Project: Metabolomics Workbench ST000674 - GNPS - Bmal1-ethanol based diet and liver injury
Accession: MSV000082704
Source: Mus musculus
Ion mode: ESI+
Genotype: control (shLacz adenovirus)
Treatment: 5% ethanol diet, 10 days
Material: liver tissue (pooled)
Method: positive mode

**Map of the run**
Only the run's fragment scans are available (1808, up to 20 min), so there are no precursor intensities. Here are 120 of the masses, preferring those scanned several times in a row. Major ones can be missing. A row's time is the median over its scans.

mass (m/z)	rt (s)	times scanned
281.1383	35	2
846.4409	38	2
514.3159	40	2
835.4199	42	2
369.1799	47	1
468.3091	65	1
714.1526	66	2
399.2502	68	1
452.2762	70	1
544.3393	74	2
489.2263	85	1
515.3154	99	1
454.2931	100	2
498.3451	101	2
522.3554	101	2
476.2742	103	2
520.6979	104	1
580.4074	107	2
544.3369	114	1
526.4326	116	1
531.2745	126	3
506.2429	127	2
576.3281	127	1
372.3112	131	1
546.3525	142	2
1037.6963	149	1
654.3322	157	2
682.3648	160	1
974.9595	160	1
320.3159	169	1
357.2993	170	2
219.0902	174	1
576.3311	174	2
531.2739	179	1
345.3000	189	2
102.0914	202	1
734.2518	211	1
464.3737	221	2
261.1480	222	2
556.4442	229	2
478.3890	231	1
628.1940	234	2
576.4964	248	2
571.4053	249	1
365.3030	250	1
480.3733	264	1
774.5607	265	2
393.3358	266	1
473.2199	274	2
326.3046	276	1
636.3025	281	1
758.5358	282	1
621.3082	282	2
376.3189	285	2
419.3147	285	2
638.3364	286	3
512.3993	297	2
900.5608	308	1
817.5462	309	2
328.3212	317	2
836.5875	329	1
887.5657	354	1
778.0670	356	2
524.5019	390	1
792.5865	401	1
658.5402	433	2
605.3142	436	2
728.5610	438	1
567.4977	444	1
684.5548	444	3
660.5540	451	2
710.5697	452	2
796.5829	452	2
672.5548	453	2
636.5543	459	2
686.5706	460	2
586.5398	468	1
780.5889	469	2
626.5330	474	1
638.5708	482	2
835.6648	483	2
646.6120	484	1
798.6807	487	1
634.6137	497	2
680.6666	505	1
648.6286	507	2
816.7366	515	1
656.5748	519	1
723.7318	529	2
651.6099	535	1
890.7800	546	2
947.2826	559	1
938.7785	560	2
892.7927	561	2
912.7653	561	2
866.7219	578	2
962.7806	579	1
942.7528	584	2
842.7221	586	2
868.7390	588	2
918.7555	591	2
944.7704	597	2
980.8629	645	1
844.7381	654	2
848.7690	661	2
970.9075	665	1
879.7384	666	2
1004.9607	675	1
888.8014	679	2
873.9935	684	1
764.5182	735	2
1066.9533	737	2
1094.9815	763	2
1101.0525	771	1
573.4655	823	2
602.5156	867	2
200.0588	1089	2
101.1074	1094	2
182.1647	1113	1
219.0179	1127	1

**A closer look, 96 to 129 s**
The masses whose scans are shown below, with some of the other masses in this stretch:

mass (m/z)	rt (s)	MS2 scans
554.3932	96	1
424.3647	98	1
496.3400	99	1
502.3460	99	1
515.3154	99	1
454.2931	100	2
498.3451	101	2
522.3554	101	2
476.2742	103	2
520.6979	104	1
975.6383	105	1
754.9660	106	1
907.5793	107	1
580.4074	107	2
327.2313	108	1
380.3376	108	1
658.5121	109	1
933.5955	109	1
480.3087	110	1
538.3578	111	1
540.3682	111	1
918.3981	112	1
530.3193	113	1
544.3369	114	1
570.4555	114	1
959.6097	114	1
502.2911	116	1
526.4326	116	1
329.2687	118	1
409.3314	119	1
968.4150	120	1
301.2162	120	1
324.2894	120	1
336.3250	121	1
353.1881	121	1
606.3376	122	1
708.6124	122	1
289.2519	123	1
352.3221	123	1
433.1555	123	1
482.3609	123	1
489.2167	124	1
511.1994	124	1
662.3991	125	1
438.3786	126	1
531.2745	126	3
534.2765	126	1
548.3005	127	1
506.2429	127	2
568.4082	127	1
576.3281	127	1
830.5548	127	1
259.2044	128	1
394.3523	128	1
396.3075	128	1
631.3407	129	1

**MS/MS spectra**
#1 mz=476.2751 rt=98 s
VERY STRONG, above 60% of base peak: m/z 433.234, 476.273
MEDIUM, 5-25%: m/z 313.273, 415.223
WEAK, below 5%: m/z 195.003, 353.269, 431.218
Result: C21H44NO7P, seen as [M+Na]+: LPE 16:0. The spectrum gives chain length, not branching or attachment site.
Annotated peaks: 195.003 C3H9NaO6P+; 313.273 C19H37O3+ loss of C2H7NNaO4P; 353.269 C19H38NaO4+ loss of C2H6NO3P; 415.223 C19H37NaO6P+ loss of C2H7NO; 433.234 C19H39NaO7P+ loss of C2H5N; 476.273 C21H44NNaO7P+ precursor

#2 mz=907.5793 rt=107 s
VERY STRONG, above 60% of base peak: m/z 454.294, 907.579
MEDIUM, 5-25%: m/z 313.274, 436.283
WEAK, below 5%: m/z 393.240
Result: Comes out with scan 1, and the two masses fit one molecule, C21H44NO7P, as [M+Na]+ there and [2M+H]+ here. A weak lead: LPE 16:0, C21H44NO7P, [2M+H]+. This ion alone may not settle the call. (p = 0.54).
Annotated peaks: 313.274 C19H37O3+; 907.579 C42H89N2O14P2+ precursor

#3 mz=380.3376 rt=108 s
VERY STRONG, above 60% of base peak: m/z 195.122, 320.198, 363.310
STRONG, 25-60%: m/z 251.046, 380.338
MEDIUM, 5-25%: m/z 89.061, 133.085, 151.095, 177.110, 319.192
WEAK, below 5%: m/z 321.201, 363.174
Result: [M+NH4]+ of C20H42O5; probably 3,6,9,12-Tetraoxatetracosan-1-ol, CCCCCCCCCCCCOCCOCCOCCOCCO or a near isomer. (p = 0.73). Likely class: Organooxygen compounds. A better scan would help confirm this.
Annotated peaks: 195.122 C8H19O5+ loss of C12H27N; 363.310 C20H43O5+ loss of NH3; 380.338 C20H46NO5+ precursor

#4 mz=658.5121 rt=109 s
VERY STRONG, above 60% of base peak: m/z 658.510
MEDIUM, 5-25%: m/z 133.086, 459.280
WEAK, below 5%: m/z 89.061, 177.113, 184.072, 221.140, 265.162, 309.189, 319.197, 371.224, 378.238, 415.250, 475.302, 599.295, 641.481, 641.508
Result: Best ion formula, uncertain: C33H72NO11+. (p = 0.71).
Possible structures for C33H68O11 [M+NH4]+ (probability): CCCCCCCCCCCC(C)OCCOCCOCCOCCOCCOCCOCCOCCOCCOCCO: 0.28; C13-Alcohol-10-ethoxylate, CCCCCCCCCCCCCOCCOCCOCCOCCOCCOCCOCCOCCOCCOCCO: 0.10; other: 0.62
Annotated peaks: 89.061 C4H9O2+; 133.086 C6H13O3+; 177.113 C8H17O4+; 459.280 C20H43O11+ loss of C13H29N; 641.481 C33H69O11+ loss of NH3; 658.510 C33H72NO11+ precursor

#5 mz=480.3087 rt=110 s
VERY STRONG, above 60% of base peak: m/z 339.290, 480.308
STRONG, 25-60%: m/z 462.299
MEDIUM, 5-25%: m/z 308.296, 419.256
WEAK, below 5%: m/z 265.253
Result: LPE 18:1, C23H46NO7P, [M+H]+; lysophosphatidylethanolamine by its class-specific fragments. Double-bond position and branching are not determined.
Annotated peaks: 308.296 C20H38NO+ loss of C3H9O6P; 339.290 C21H39O3+ loss of C2H8NO4P; 419.256 C21H40O6P+ loss of C2H7NO; 462.299 C23H45NO6P+ loss of H2O; 480.308 C23H47NO7P+ precursor

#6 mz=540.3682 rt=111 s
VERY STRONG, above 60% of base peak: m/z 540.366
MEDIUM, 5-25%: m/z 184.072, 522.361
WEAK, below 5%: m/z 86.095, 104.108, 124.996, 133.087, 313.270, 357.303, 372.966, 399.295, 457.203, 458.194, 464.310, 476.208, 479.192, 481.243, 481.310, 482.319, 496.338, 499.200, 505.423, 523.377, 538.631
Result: Precursor loses H2O to 522.361. Low-mass fragments fit 104.108 C5H14NO+. Possible markers: 104.108 (choline). Formula: undetermined. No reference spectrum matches.

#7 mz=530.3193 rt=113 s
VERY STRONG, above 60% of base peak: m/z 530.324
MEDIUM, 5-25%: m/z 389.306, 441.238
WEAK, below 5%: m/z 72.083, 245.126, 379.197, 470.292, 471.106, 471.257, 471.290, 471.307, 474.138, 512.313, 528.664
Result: Probably LPE 22:4, C27H48NO7P, as [M+H]+. (p = 0.75).
Annotated peaks: 389.306 C25H41O3+ loss of C2H8NO4P; 441.238 C23H38O6P+ loss of C4H11NO; 471.290 C25H44O6P+ loss of C2H5NO; 512.313 C27H47NO6P+ loss of H2O; 530.324 C27H49NO7P+ precursor

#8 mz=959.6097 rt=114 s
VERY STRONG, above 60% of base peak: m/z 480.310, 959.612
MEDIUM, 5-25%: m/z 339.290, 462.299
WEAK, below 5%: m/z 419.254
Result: Appears at about the same time as scan 5, and the two masses fit one molecule, C23H46NO7P, as [M+H]+ there and [2M+H]+ here. That would make the ion C46H93N2O14P2+.
Annotated peaks: 339.290 C21H39O3+; 959.612 C46H93N2O14P2+ precursor

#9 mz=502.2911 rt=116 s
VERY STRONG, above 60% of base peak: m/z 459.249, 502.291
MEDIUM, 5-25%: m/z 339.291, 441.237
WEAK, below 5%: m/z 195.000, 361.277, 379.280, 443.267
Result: Lipid LPE 18:1 (C23H46NO7P, [M+Na]+), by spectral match.
Annotated peaks: 339.291 C21H39O3+ loss of C2H7NNaO4P; 441.237 C21H39NaO6P+ loss of C2H7NO; 459.249 C21H41NaO7P+ loss of C2H5N; 502.291 C23H46NNaO7P+ precursor

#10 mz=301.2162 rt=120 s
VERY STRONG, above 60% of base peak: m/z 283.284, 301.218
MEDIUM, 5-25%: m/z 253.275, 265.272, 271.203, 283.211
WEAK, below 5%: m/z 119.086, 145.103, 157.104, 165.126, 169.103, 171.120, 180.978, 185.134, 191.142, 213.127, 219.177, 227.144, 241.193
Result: Best ion formula, uncertain: C20H29O2+. The call may need more than this one scan.

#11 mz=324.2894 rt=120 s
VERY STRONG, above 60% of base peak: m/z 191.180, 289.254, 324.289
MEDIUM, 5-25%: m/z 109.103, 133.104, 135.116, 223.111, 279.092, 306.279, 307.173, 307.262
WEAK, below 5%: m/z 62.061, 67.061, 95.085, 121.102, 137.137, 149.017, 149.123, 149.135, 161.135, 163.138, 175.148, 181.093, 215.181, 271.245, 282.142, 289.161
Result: Likely formula C20H34O2 ([M+NH4]+, ion C20H38NO2+). (p = 0.85).
Annotated peaks: 95.085 C7H11+; 121.102 C9H13+; 191.180 C14H23+ loss of C6H15NO2; 289.254 C20H33O+ loss of H2O + NH3; 306.279 C20H36NO+ loss of H2O; 307.262 C20H35O2+ loss of NH3; 324.289 C20H38NO2+ precursor

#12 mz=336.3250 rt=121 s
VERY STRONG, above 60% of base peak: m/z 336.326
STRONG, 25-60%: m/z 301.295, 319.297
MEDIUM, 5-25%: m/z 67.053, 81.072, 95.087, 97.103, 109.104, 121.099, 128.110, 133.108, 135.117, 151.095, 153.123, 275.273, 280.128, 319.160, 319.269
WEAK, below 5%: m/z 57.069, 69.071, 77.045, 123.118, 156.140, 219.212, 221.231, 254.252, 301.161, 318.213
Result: Low-mass fragments fit 135.117 C10H15+, 123.118 C9H15+, 95.087 C7H11+, 57.069 C4H9+. Formula: undetermined. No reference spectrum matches.

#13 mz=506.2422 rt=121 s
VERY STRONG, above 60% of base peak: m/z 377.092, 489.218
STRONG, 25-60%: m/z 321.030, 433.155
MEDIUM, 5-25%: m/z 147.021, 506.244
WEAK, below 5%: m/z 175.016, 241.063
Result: Likely formula C23H38O7P2 ([M+NH4]+, ion C23H42NO7P2+). (p = 0.81).
Possible structures for C23H38O7P2 [M+NH4]+ (probability): CC(C)(C)c1cc(C(C)(C)C)c(OP2OCC3(CO2)COP(=O)(O)OC3)c(C(C)(C)C)c1 (in silico): 0.18; other: 0.82
Annotated peaks: 147.021 C5H8O3P+; 321.030 C11H15O7P2+ loss of C12H27N; 377.092 C15H23O7P2+ loss of C8H19N; 433.155 C19H31O7P2+ loss of C4H11N; 489.218 C23H39O7P2+ loss of NH3; 506.244 C23H42NO7P2+ precursor

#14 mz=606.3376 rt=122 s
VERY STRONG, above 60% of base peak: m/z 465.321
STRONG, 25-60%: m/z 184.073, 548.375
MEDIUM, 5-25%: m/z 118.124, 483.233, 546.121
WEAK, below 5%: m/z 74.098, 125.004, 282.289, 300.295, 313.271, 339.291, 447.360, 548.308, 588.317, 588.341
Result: Best ion formula, uncertain: C29H53NO10P+. (p = 0.66).
Annotated peaks: 184.073 C5H15NO4P+; 339.291 C21H39O3+; 465.321 C27H45O6+ loss of C2H8NO4P; 483.233 C21H40O10P+ loss of C8H13N

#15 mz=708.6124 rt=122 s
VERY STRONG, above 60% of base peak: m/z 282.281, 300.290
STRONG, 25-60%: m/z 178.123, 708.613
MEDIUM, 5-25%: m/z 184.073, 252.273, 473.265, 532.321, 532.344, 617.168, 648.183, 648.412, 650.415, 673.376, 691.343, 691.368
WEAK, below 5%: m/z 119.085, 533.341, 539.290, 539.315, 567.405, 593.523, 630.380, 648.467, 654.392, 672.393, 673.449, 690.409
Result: Best ion formula, uncertain: C43H82NO6+. The call may need more than this one scan. (p = 0.74).
Annotated peaks: 178.123 C11H16NO+; 282.281 C18H36NO+; 300.290 C18H38NO2+; 708.613 C43H82NO6+ precursor

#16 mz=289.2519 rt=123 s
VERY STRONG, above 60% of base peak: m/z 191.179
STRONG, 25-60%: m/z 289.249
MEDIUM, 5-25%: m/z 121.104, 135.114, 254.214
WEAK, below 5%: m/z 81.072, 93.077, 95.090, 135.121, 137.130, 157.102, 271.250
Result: Appears at about the same time as scan 11, and together they fit one molecule, C20H34O2, as [M+NH4]+ there and [M+H-H2O]+ here. So this ion is probably C20H33O+.
Annotated peaks: 191.179 C14H23+ loss of C6H10O

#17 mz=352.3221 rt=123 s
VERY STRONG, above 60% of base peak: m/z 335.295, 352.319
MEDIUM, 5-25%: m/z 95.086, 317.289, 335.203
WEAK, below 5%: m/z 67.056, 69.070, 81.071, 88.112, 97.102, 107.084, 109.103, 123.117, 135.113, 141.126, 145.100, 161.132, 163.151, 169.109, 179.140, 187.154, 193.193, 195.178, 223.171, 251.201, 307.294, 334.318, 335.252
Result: Formula candidates: C22H42NO2+, score 0.78. Top candidate: [M+H]+ of C22H41NO2. Under C22H42NO2+: assigned ions: 335.295 C22H39O2+, 251.201 C16H27O2+, 161.132 C12H17+, 123.117 C9H15+, 95.086 C7H11+, 88.112 C5H14N+. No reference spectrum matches.

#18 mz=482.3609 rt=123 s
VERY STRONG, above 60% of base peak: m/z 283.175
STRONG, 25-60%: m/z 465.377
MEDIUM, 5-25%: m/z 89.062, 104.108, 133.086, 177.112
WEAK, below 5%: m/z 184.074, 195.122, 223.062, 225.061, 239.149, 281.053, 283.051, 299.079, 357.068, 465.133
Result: Best ion formula, uncertain: C24H53NO6P+.

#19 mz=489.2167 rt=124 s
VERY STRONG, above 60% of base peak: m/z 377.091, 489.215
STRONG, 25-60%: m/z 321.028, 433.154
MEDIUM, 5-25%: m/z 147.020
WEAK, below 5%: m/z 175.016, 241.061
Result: Appears at about the same time as scan 13, and together they fit one molecule, C23H38O7P2, as [M+NH4]+ there and [M+H]+ here. The ion is then C23H39O7P2+.
Annotated peaks: 147.020 C5H8O3P+; 175.016 C6H8O4P+; 321.028 C11H15O7P2+ loss of C12H24; 377.091 C15H23O7P2+ loss of C8H16; 433.154 C19H31O7P2+ loss of C4H8; 489.215 C23H39O7P2+ precursor

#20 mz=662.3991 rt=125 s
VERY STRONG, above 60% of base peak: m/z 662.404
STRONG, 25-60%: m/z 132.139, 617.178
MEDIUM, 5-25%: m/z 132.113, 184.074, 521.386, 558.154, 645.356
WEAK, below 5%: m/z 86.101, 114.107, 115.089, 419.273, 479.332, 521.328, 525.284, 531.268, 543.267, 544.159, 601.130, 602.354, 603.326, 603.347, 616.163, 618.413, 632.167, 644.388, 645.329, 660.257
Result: Precursor loses C3H9N to 603.326. Low-mass fragments fit 132.139 C7H18NO+, 132.113 C5H14N3O+. Formula: undetermined. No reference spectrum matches.

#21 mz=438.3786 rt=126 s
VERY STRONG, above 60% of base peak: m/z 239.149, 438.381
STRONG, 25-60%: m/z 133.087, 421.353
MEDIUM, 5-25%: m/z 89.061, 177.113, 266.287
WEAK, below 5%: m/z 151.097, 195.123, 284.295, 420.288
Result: Likely formula C23H48O6 ([M+NH4]+, ion C23H52NO6+). (p = 0.98). Likely class: Organooxygen compounds.
Possible structures for C23H48O6 [M+NH4]+ (probability): 2-[2-[2-[2-(2-tridecoxyethoxy)ethoxy]ethoxy]ethoxy]ethanol, CCCCCCCCCCCCCOCCOCCOCCOCCOCCO: 0.20; CCCCCCCCCCCC(C)OCCOCCOCCOCCOCCO (in silico): 0.08; CC(C)CC(C)CCCC(C)CCOCCOCCOCCOCCOCCO: 0.03; other: 0.69
Annotated peaks: 239.149 C10H23O6+ loss of C13H29N; 421.353 C23H49O6+ loss of NH3; 438.381 C23H52NO6+ precursor

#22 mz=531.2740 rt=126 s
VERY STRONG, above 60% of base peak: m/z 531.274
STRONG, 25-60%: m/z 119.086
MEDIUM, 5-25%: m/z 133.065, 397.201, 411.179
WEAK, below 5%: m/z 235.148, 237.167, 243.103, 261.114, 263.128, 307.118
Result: Best ion formula, uncertain: C33H39O6+. This ion alone may not settle the call. (p = 0.88).
Annotated peaks: 119.086 C9H11+; 133.065 C9H9O+; 235.148 C18H19+; 263.128 C15H19O4+; 307.118 C16H19O6+; 397.201 C24H29O5+ loss of C9H10O; 411.179 C24H27O6+ loss of C9H12; 531.274 C33H39O6+ precursor

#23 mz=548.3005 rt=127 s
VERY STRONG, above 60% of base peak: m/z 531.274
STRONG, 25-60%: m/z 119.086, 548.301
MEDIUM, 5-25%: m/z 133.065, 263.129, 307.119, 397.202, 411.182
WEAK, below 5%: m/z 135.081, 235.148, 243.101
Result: Likely formula C33H38O6 ([M+NH4]+, ion C33H42NO6+). (p = 0.90).
Annotated peaks: 119.086 C9H11+; 133.065 C9H9O+; 235.148 C18H19+; 263.129 C15H19O4+; 307.119 C16H19O6+; 397.202 C24H29O5+ loss of C9H13NO; 411.182 C24H27O6+ loss of C9H15N; 531.274 C33H39O6+ loss of NH3; 548.301 C33H42NO6+ precursor

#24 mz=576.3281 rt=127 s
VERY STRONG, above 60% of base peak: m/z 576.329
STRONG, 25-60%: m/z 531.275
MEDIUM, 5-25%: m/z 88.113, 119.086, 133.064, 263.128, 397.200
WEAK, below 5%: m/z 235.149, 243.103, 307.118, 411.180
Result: Low-mass fragments fit 119.086 C9H11+. Formula candidates: C28H51NO9P+, score 0.40. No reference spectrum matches.

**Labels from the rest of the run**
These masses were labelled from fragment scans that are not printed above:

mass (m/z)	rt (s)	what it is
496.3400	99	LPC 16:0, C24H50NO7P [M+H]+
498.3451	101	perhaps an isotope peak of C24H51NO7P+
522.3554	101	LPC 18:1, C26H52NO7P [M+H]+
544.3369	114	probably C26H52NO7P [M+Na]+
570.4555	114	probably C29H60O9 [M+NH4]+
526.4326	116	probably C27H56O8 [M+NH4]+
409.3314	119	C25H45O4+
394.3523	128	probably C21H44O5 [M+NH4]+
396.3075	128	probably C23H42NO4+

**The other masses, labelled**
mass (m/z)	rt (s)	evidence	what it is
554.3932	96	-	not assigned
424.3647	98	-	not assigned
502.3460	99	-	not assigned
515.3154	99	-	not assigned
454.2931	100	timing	probably [M+H]+ of the molecule that gives 476.2742 (putatively LPE 16:0)
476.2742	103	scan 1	putatively LPE 16:0, C21H44NO7P [M+Na]+
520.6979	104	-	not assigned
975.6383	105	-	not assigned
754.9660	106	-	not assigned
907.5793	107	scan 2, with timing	probably [2M+H]+ of the molecule that gives 476.2742 (putatively LPE 16:0)
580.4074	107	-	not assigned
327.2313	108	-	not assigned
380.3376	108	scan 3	likely 3,6,9,12-Tetraoxatetracosan-1-ol or an isomer, C20H42O5 [M+NH4]+, usually a lab contaminant
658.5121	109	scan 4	tentatively C33H72NO11+
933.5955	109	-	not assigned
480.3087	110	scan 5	LPE 18:1, C23H46NO7P [M+H]+
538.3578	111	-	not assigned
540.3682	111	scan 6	not assigned
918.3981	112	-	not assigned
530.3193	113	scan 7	likely LPE 22:4, C27H48NO7P [M+H]+
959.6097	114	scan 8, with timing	probably [2M+H]+ of the molecule that gives 480.3087 (LPE 18:1)
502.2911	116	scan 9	putatively LPE 18:1, C23H46NO7P [M+Na]+
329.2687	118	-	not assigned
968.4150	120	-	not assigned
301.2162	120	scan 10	tentatively C20H29O2+
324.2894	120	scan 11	probably C20H34O2 [M+NH4]+
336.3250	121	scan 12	not assigned
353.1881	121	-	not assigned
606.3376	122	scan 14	tentatively C29H53NO10P+
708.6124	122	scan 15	tentatively C43H82NO6+
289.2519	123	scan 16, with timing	probably [M+H-H2O]+ of the molecule that gives 324.2894 (C20H34O2)
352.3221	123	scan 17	not assigned
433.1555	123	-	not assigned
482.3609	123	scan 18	tentatively C24H53NO6P+
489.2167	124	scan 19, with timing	probably [M+H]+ of the molecule that gives 506.2429 (C23H38O7P2)
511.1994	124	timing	probably [M+Na]+ of the molecule that gives 506.2429 (C23H38O7P2)
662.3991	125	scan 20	not assigned
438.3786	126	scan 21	probably C23H48O6 [M+NH4]+
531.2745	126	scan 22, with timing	probably [M+H]+ of the molecule that gives 548.3005 (C33H38O6)
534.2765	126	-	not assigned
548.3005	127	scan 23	probably C33H38O6 [M+NH4]+
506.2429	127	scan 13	probably C23H38O7P2 [M+NH4]+
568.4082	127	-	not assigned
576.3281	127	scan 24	not assigned
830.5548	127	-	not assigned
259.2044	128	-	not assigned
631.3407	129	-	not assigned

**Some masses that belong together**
- At 103 s, 3 masses probably come from one molecule, putatively LPE 16:0 (C21H44NO7P): 476.2742 [M+Na]+, 454.2931 [M+H]+ and 907.5793 [2M+H]+.
- At 110 s, 2 masses probably come from one molecule, LPE 18:1 (C23H46NO7P): 480.3087 [M+H]+ and 959.6097 [2M+H]+.
- At 120 s, 2 masses probably come from one molecule, C20H34O2: 324.2894 [M+NH4]+ and 289.2519 [M+H-H2O]+.
- At 127 s, 2 masses probably come from one molecule, C33H38O6: 548.3005 [M+NH4]+ and 531.2745 [M+H]+.
- At 127 s, 3 masses probably come from one molecule, C23H38O7P2: 506.2429 [M+NH4]+, 489.2167 [M+H]+ and 511.1994 [M+Na]+.